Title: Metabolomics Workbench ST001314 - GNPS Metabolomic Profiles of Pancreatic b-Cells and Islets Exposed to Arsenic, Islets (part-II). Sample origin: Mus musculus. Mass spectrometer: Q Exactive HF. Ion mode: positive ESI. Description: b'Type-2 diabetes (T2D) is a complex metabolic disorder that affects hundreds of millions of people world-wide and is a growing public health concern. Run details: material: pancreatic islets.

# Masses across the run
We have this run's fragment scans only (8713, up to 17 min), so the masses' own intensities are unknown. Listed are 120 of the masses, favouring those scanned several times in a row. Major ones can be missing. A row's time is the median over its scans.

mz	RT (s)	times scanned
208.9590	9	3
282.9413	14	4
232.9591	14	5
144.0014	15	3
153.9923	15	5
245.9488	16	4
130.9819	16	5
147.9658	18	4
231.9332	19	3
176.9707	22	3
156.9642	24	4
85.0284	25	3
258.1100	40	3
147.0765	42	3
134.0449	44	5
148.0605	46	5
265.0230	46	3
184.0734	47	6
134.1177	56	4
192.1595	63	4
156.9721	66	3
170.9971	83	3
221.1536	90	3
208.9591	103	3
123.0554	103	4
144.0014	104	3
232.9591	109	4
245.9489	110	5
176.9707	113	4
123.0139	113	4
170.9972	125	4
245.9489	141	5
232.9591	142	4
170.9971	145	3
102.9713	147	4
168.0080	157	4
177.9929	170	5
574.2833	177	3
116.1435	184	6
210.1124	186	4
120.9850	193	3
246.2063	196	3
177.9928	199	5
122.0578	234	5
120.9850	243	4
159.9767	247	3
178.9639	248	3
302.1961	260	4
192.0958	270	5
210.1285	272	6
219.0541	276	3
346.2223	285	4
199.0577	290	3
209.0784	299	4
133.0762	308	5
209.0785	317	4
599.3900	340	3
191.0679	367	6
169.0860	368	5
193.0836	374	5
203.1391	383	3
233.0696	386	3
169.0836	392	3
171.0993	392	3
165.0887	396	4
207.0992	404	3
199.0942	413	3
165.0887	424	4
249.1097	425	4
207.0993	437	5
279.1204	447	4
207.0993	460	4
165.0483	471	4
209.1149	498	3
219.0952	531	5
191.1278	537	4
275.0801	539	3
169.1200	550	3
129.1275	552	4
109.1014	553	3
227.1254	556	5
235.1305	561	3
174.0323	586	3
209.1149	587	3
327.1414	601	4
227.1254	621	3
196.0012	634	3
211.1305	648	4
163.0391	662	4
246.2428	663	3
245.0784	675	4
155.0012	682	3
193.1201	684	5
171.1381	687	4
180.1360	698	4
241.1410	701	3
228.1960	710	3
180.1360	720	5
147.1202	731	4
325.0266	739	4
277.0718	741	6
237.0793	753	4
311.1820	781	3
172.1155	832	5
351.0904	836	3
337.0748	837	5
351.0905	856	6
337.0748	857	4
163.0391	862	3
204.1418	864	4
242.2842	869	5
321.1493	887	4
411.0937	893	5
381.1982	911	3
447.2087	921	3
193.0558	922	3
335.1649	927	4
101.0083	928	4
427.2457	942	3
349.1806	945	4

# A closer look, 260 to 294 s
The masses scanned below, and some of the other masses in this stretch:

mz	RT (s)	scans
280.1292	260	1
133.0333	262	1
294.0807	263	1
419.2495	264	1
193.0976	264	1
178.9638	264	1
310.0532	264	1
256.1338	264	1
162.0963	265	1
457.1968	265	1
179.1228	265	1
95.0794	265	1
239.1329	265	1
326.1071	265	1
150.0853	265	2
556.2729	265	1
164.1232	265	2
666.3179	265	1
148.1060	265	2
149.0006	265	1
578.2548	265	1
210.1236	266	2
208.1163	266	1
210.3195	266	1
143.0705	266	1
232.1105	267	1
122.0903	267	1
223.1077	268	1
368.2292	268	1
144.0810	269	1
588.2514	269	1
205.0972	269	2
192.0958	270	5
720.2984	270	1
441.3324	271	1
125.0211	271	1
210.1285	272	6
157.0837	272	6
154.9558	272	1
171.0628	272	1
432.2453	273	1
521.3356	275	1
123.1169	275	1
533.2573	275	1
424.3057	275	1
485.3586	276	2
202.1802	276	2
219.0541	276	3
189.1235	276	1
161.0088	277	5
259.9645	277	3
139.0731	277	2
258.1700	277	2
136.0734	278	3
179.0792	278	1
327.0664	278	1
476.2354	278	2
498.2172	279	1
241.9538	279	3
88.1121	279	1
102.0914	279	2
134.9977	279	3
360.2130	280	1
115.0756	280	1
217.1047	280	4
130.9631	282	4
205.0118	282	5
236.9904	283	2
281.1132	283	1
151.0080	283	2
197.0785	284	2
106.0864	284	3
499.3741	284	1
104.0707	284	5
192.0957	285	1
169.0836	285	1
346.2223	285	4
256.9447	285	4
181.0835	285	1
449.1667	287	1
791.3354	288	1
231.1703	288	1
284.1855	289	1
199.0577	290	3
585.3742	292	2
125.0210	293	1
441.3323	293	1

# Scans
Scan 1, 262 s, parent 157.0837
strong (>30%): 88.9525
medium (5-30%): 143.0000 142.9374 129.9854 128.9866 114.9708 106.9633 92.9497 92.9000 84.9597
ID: Reads as inorganic or metal-containing ion. A better scan would help confirm this. (p = 0.78)

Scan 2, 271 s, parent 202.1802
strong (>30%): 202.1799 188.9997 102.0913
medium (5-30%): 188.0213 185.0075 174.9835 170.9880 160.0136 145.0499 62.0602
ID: Assigned product ions: 102.0913 C5H12NO+, 62.0602 C2H8NO+. Composition C11H24NO2+; not identified further.

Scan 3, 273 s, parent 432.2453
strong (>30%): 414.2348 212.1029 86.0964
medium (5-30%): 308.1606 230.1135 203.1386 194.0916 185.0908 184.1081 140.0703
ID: Assigned product ions: 414.2348 C18H32N5O6+, 212.1029 C9H14N3O3+, 86.0964 C5H12N+. Likely formula C18H33N5O7 ([M+H]+, ion C18H34N5O7+). (p = 0.99).
Structure candidates for C18H33N5O7 [M+H]+, most likely first:
  0.13 CC(C)CC(NC(=O)C(NC(=O)C(N)CCC(N)=O)C(C)O)C(=O)NC(C)C(=O)O (in silico)
  0.87 other

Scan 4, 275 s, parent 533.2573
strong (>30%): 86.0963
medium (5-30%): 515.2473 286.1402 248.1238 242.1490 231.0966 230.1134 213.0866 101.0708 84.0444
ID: Assigned ions: 286.1402 C12H20N3O5+, 230.1134 C9H16N3O4+, 86.0963 C5H12N+. Likely formula C21H36N6O10 ([M+H]+, ion C21H37N6O10+). (p = 0.99). Likely class: Carboxylic acids and derivatives.
Structure candidates for C21H36N6O10 [M+H]+, most likely first:
  0.11 CC(C)CC(NC(=O)C(CC(=O)O)NC(=O)CN)C(=O)NC(CCC(N)=O)C(=O)NC(C(=O)O)C(C)O (in silico)
  0.89 other

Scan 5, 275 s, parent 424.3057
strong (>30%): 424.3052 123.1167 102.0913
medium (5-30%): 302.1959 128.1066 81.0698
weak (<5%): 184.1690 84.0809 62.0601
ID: Peaks explained: 302.1959 C15H28NO5+, 128.1066 C7H14NO+, 123.1167 C9H15+, 102.0913 C5H12NO+, 81.0698 C6H9+. Composition C24H42NO5+; not identified further. (p = 0.99)

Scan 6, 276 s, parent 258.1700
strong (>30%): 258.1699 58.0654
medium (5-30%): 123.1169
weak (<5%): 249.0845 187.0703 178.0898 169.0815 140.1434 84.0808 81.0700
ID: Assigned product ions: 123.1169 C9H15+, 81.0700 C6H9+, 58.0654 C3H8N+. Likely formula C13H23NO4 ([M+H]+, ion C13H24NO4+). (p = 0.98).
Structure candidates for C13H23NO4 [M+H]+, most likely first:
  0.39 4-oxo-4-(2,2,6,6-tetramethylpiperidin-4-yl)oxybutanoic acid, CC1(C)CC(OC(=O)CCC(=O)O)CC(C)(C)N1
  0.07 COC(=O)CC(=O)OC1CC(C)(C)NC(C)(C)C1
  0.54 other

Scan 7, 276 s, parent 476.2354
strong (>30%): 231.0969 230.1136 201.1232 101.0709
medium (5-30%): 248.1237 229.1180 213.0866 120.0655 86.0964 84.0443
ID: Fragment formulas: 201.1232 C9H17N2O3+, 101.0709 C4H9N2O+. Likely formula C19H33N5O9 ([M+H]+, ion C19H34N5O9+). (p = 1.00) Likely class: Polypeptides.

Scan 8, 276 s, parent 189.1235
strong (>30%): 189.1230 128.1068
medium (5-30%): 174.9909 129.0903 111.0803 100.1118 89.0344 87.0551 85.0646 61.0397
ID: Fragment formulas: 128.1068 C7H14NO+, 87.0551 C3H7N2O+. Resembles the [M+NH4]+ spectrum of prima-1 (O=C1C2CCN(CC2)C1(CO)CO, m/z 203.1390); the precursor differs by -CH2. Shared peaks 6, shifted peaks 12. Ion C8H17N2O3+, neutral C8H13NO3. Most simply one CH2 fewer (demethylated form or lower homolog), position undetermined. Treat the relationship as a lead only.

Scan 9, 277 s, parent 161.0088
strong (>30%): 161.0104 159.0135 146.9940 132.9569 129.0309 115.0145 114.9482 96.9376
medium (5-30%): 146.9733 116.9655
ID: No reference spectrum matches. Formula: undetermined.

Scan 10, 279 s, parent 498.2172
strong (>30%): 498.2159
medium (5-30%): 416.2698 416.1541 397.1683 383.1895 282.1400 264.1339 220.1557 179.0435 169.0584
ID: Appears at about the same time as scan 7, and the two masses fit one molecule, C19H33N5O9, as [M+H]+ there and [M+Na]+ here. That would make the ion C19H33N5NaO9+.

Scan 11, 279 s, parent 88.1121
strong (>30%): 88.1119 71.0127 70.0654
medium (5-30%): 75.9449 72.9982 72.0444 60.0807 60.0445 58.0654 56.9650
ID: Assigned ions: 60.0807 C3H10N+, 58.0654 C3H8N+. Likely formula C5H13N ([M+H]+, ion C5H14N+).

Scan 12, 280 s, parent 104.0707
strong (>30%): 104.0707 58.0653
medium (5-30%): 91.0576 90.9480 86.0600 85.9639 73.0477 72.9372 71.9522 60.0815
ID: Peaks explained: 86.0600 C4H8NO+, 60.0815 C3H10N+, 58.0653 C3H8N+. Likely formula C4H9NO2 ([M+H]+, ion C4H10NO2+). (p = 1.00). Likely class: Carboxylic acids and derivatives.
Structure candidates for C4H9NO2 [M+H]+, most likely first:
  0.34 2-aminobutyric acid, CCC(N)C(=O)O
  0.06 Dimethylglycine, CN(C)CC(=O)O
  0.04 2-hydroxy-N,N-dimethylacetamide, CN(C)C(=O)CO
  0.56 other

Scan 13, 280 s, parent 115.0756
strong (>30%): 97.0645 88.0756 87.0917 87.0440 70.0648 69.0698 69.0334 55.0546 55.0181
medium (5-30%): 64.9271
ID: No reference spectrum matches. Formula: undetermined. Neutral losses: H2O to 97.0645, C2H4 to 87.0440, CH2O2 to 69.0698, C2H4O2 to 55.0546.

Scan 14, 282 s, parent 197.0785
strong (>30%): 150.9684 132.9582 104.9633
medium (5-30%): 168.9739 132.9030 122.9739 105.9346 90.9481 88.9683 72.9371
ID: Reads as inorganic or metal-containing ion. (p = 0.80)

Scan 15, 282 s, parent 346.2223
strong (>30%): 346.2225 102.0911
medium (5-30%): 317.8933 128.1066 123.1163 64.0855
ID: Likely formula C17H31NO6 ([M+H]+, ion C17H32NO6+). A better scan would help confirm this. (p = 0.91).
Structure candidates for C17H31NO6 [M+H]+, most likely first:
  0.15 CC1(C)CC(O)CC(C)(C)N1CCOC(=O)CCC(=O)OCCO (in silico)
  0.04 COC(=O)CC(OCCN1C(C)(C)CC(O)CC1(C)C)C(=O)OC
  0.81 other

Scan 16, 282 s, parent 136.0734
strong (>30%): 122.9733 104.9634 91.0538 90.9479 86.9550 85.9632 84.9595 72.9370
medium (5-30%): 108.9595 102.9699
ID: Reads as inorganic or metal-containing ion. (p = 0.80)

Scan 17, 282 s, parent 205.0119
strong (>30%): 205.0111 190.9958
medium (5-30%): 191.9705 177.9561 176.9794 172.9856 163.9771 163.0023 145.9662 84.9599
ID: Reads as inorganic or metal-containing ion. (p = 0.80)

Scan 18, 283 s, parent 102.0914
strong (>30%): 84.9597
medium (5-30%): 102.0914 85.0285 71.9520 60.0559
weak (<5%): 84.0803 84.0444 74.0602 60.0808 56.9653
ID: Ion formula probably C5H12NO+. Possibly formed in the source. Some main peaks are unassigned, so the spectrum may be mixed.

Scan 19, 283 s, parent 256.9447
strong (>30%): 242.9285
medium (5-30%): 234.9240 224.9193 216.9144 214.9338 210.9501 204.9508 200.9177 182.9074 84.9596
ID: Reads as inorganic or metal-containing ion. (p = 0.80)

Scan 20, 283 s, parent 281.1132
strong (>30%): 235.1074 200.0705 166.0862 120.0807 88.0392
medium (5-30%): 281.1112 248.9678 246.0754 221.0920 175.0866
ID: Neutral losses: CH2O2 (formic acid (or H2O + CO)) to 235.1074. Marker ions: 120.0807 phenylalanine immonium. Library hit: Asp-Phe; C13H16N2O5; [M+H]+; c1ccccc1CC(NC(=O)C(N)CC(=O)O)C(=O)O. Belongs to Organic acids and derivatives > Carboxylic acids and derivatives.

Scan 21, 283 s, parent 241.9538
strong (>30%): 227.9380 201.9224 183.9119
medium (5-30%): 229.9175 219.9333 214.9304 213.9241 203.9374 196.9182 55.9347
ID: Reads as inorganic or metal-containing ion. (p = 0.80)

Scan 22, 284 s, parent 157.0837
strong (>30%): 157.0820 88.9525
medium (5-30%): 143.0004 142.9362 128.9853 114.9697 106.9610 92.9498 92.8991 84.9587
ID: Reads as inorganic or metal-containing ion. A better scan would help confirm this. (p = 0.78)

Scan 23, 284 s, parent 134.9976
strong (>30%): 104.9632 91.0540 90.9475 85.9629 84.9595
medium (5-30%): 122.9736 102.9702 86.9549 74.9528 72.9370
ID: Reads as inorganic or metal-containing ion. (p = 0.80)

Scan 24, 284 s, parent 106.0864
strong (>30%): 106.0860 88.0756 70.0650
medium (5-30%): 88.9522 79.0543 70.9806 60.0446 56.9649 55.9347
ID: Peaks explained: 88.0756 C4H10NO+, 70.0650 C4H8N+, 60.0446 C2H6NO+. [M+H]+ of C4H11NO2, probably Diethanolamine, OCCNCCO. (p = 0.89). Likely class: Organonitrogen compounds.
Structure candidates for C4H11NO2 [M+H]+, most likely first:
  0.89 Diethanolamine, OCCNCCO
  0.11 other

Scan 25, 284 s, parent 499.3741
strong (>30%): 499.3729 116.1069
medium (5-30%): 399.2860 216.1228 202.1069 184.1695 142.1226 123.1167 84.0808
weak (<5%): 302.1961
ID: Assigned ions: 399.2860 C21H39N2O5+, 184.1695 C11H22NO+, 116.1069 C6H14NO+, 84.0808 C5H10N+. Likely formula C27H50N2O6 ([M+H]+, ion C27H51N2O6+). (p = 0.92)

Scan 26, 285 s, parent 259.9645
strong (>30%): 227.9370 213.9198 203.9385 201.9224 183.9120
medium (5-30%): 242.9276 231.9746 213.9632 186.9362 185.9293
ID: Reads as inorganic or metal-containing ion. (p = 0.80)

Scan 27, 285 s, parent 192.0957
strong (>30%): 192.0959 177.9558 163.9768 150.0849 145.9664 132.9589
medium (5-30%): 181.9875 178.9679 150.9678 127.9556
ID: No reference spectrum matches. Formula: undetermined. Neutral losses: C2H2O to 150.0849.

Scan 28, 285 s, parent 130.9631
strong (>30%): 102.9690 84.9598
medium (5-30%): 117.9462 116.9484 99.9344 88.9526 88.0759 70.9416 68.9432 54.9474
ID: Reads as inorganic or metal-containing ion. (p = 0.80)

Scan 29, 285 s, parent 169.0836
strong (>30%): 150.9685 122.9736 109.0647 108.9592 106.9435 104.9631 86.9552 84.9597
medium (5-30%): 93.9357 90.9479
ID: Reads as inorganic or metal-containing ion. (p = 0.80)

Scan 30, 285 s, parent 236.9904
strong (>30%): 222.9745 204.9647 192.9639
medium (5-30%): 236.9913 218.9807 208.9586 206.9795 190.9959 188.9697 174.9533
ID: Reads as inorganic or metal-containing ion. (p = 0.80)

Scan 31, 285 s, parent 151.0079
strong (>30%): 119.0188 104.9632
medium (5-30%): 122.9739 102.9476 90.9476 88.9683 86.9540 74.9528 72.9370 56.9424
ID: Reads as inorganic or metal-containing ion. (p = 0.80)

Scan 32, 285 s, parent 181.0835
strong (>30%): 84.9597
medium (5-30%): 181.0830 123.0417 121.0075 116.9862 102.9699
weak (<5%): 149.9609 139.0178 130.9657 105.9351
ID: Ion formula probably C8H14NaO3+. This spectrum alone may not be enough to confirm it. Some main peaks are unassigned, so the spectrum may be mixed.

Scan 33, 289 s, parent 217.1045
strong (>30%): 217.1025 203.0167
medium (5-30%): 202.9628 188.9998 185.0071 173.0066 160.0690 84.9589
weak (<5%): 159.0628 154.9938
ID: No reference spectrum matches. Formula: undetermined.

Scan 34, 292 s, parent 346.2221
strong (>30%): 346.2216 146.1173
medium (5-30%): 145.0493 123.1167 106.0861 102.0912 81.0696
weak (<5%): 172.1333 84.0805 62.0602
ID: Peaks explained: 146.1173 C7H16NO2+, 102.0912 C5H12NO+. Composition C17H32NO6+; not identified further. (p = 0.95)

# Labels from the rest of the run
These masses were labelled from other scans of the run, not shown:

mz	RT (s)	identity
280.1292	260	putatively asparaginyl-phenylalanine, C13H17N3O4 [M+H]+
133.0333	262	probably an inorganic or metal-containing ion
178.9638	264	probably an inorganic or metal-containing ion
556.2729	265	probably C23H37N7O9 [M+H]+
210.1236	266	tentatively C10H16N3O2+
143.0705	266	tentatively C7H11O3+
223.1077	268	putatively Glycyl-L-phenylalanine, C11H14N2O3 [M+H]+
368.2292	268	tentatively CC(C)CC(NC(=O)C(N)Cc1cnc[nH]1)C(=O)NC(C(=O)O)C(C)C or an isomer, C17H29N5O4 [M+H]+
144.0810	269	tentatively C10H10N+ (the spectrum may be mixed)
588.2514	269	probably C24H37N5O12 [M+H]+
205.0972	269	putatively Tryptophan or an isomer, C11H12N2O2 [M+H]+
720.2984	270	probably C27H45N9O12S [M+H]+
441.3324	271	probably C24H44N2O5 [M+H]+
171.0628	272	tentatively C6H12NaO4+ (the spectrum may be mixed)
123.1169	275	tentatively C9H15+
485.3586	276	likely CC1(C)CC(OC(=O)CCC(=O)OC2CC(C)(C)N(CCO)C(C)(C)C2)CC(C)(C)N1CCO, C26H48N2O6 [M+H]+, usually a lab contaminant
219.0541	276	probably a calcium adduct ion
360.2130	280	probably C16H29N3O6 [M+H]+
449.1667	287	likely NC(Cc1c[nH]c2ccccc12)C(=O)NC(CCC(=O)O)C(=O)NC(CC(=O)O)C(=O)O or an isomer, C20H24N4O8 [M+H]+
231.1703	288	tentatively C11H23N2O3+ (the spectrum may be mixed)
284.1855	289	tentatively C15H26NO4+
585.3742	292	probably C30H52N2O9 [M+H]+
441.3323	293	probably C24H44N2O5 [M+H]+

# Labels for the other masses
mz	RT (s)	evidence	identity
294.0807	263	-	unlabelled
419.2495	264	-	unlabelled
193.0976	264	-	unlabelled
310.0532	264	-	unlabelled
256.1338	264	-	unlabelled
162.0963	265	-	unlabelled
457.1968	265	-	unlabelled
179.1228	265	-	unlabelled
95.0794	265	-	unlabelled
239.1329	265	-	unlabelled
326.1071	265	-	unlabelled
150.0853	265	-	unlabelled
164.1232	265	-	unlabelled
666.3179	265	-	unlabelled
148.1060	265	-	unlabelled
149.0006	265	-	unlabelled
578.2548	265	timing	probably [M+Na]+ of the molecule that gives 556.2729 (C23H37N7O9)
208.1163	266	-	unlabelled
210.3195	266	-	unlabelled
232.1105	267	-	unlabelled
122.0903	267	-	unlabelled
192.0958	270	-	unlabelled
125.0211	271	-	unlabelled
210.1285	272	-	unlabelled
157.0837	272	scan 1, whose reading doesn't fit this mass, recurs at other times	unlabelled (perhaps background, or a peak's tail)
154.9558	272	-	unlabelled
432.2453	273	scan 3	probably C18H33N5O7 [M+H]+
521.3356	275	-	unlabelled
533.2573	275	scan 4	probably C21H36N6O10 [M+H]+
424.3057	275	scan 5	C24H42NO5+
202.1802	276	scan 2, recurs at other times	probably C11H24NO2+ (perhaps background, or a peak's tail)
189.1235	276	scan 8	probably C8H13NO3 [M+NH4]+
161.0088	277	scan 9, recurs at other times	unlabelled (perhaps background, or a peak's tail)
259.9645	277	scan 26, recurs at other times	probably an inorganic or metal-containing ion (perhaps background, or a peak's tail)
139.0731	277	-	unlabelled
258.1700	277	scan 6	probably C13H23NO4 [M+H]+
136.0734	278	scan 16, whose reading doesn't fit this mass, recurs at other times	unlabelled (perhaps background, or a peak's tail)
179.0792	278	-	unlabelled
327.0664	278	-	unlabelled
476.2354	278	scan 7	probably C19H33N5O9 [M+H]+
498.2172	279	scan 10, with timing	probably [M+Na]+ of the molecule that gives 476.2354 (C19H33N5O9)
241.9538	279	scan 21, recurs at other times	probably an inorganic or metal-containing ion (perhaps background, or a peak's tail)
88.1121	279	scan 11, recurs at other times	probably C5H13N [M+H]+ (perhaps background, or a peak's tail)
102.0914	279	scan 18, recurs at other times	tentatively C5H12NO+ (the spectrum may be mixed) (perhaps background, or a peak's tail)
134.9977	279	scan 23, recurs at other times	probably an inorganic or metal-containing ion (perhaps background, or a peak's tail)
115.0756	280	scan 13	unlabelled
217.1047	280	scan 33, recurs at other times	unlabelled (perhaps background, or a peak's tail)
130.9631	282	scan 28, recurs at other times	probably an inorganic or metal-containing ion (perhaps background, or a peak's tail)
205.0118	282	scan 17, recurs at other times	probably an inorganic or metal-containing ion (perhaps background, or a peak's tail)
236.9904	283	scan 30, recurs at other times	probably an inorganic or metal-containing ion (perhaps background, or a peak's tail)
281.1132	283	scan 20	putatively Asp-Phe, C13H16N2O5 [M+H]+
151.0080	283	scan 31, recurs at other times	probably an inorganic or metal-containing ion (perhaps background, or a peak's tail)
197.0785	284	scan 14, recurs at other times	probably an inorganic or metal-containing ion (perhaps background, or a peak's tail)
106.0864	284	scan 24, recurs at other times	likely Diethanolamine, C4H11NO2 [M+H]+, usually a lab contaminant (perhaps background, or a peak's tail)
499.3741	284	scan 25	probably C27H50N2O6 [M+H]+
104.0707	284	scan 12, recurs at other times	probably C4H9NO2 [M+H]+ (perhaps background, or a peak's tail)
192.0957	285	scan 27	unlabelled
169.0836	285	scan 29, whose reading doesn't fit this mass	unlabelled
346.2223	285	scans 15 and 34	probably C17H31NO6 [M+H]+
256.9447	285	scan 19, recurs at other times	probably an inorganic or metal-containing ion (perhaps background, or a peak's tail)
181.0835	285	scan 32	tentatively C8H14NaO3+ (the spectrum may be mixed)
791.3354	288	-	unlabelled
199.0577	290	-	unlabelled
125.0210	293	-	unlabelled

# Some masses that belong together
- At 265 s, 2 masses probably come from one molecule, C23H37N7O9: 556.2729 [M+H]+ and 578.2548 [M+Na]+.
- At 278 s, 2 masses probably come from one molecule, C19H33N5O9: 476.2354 [M+H]+ and 498.2172 [M+Na]+.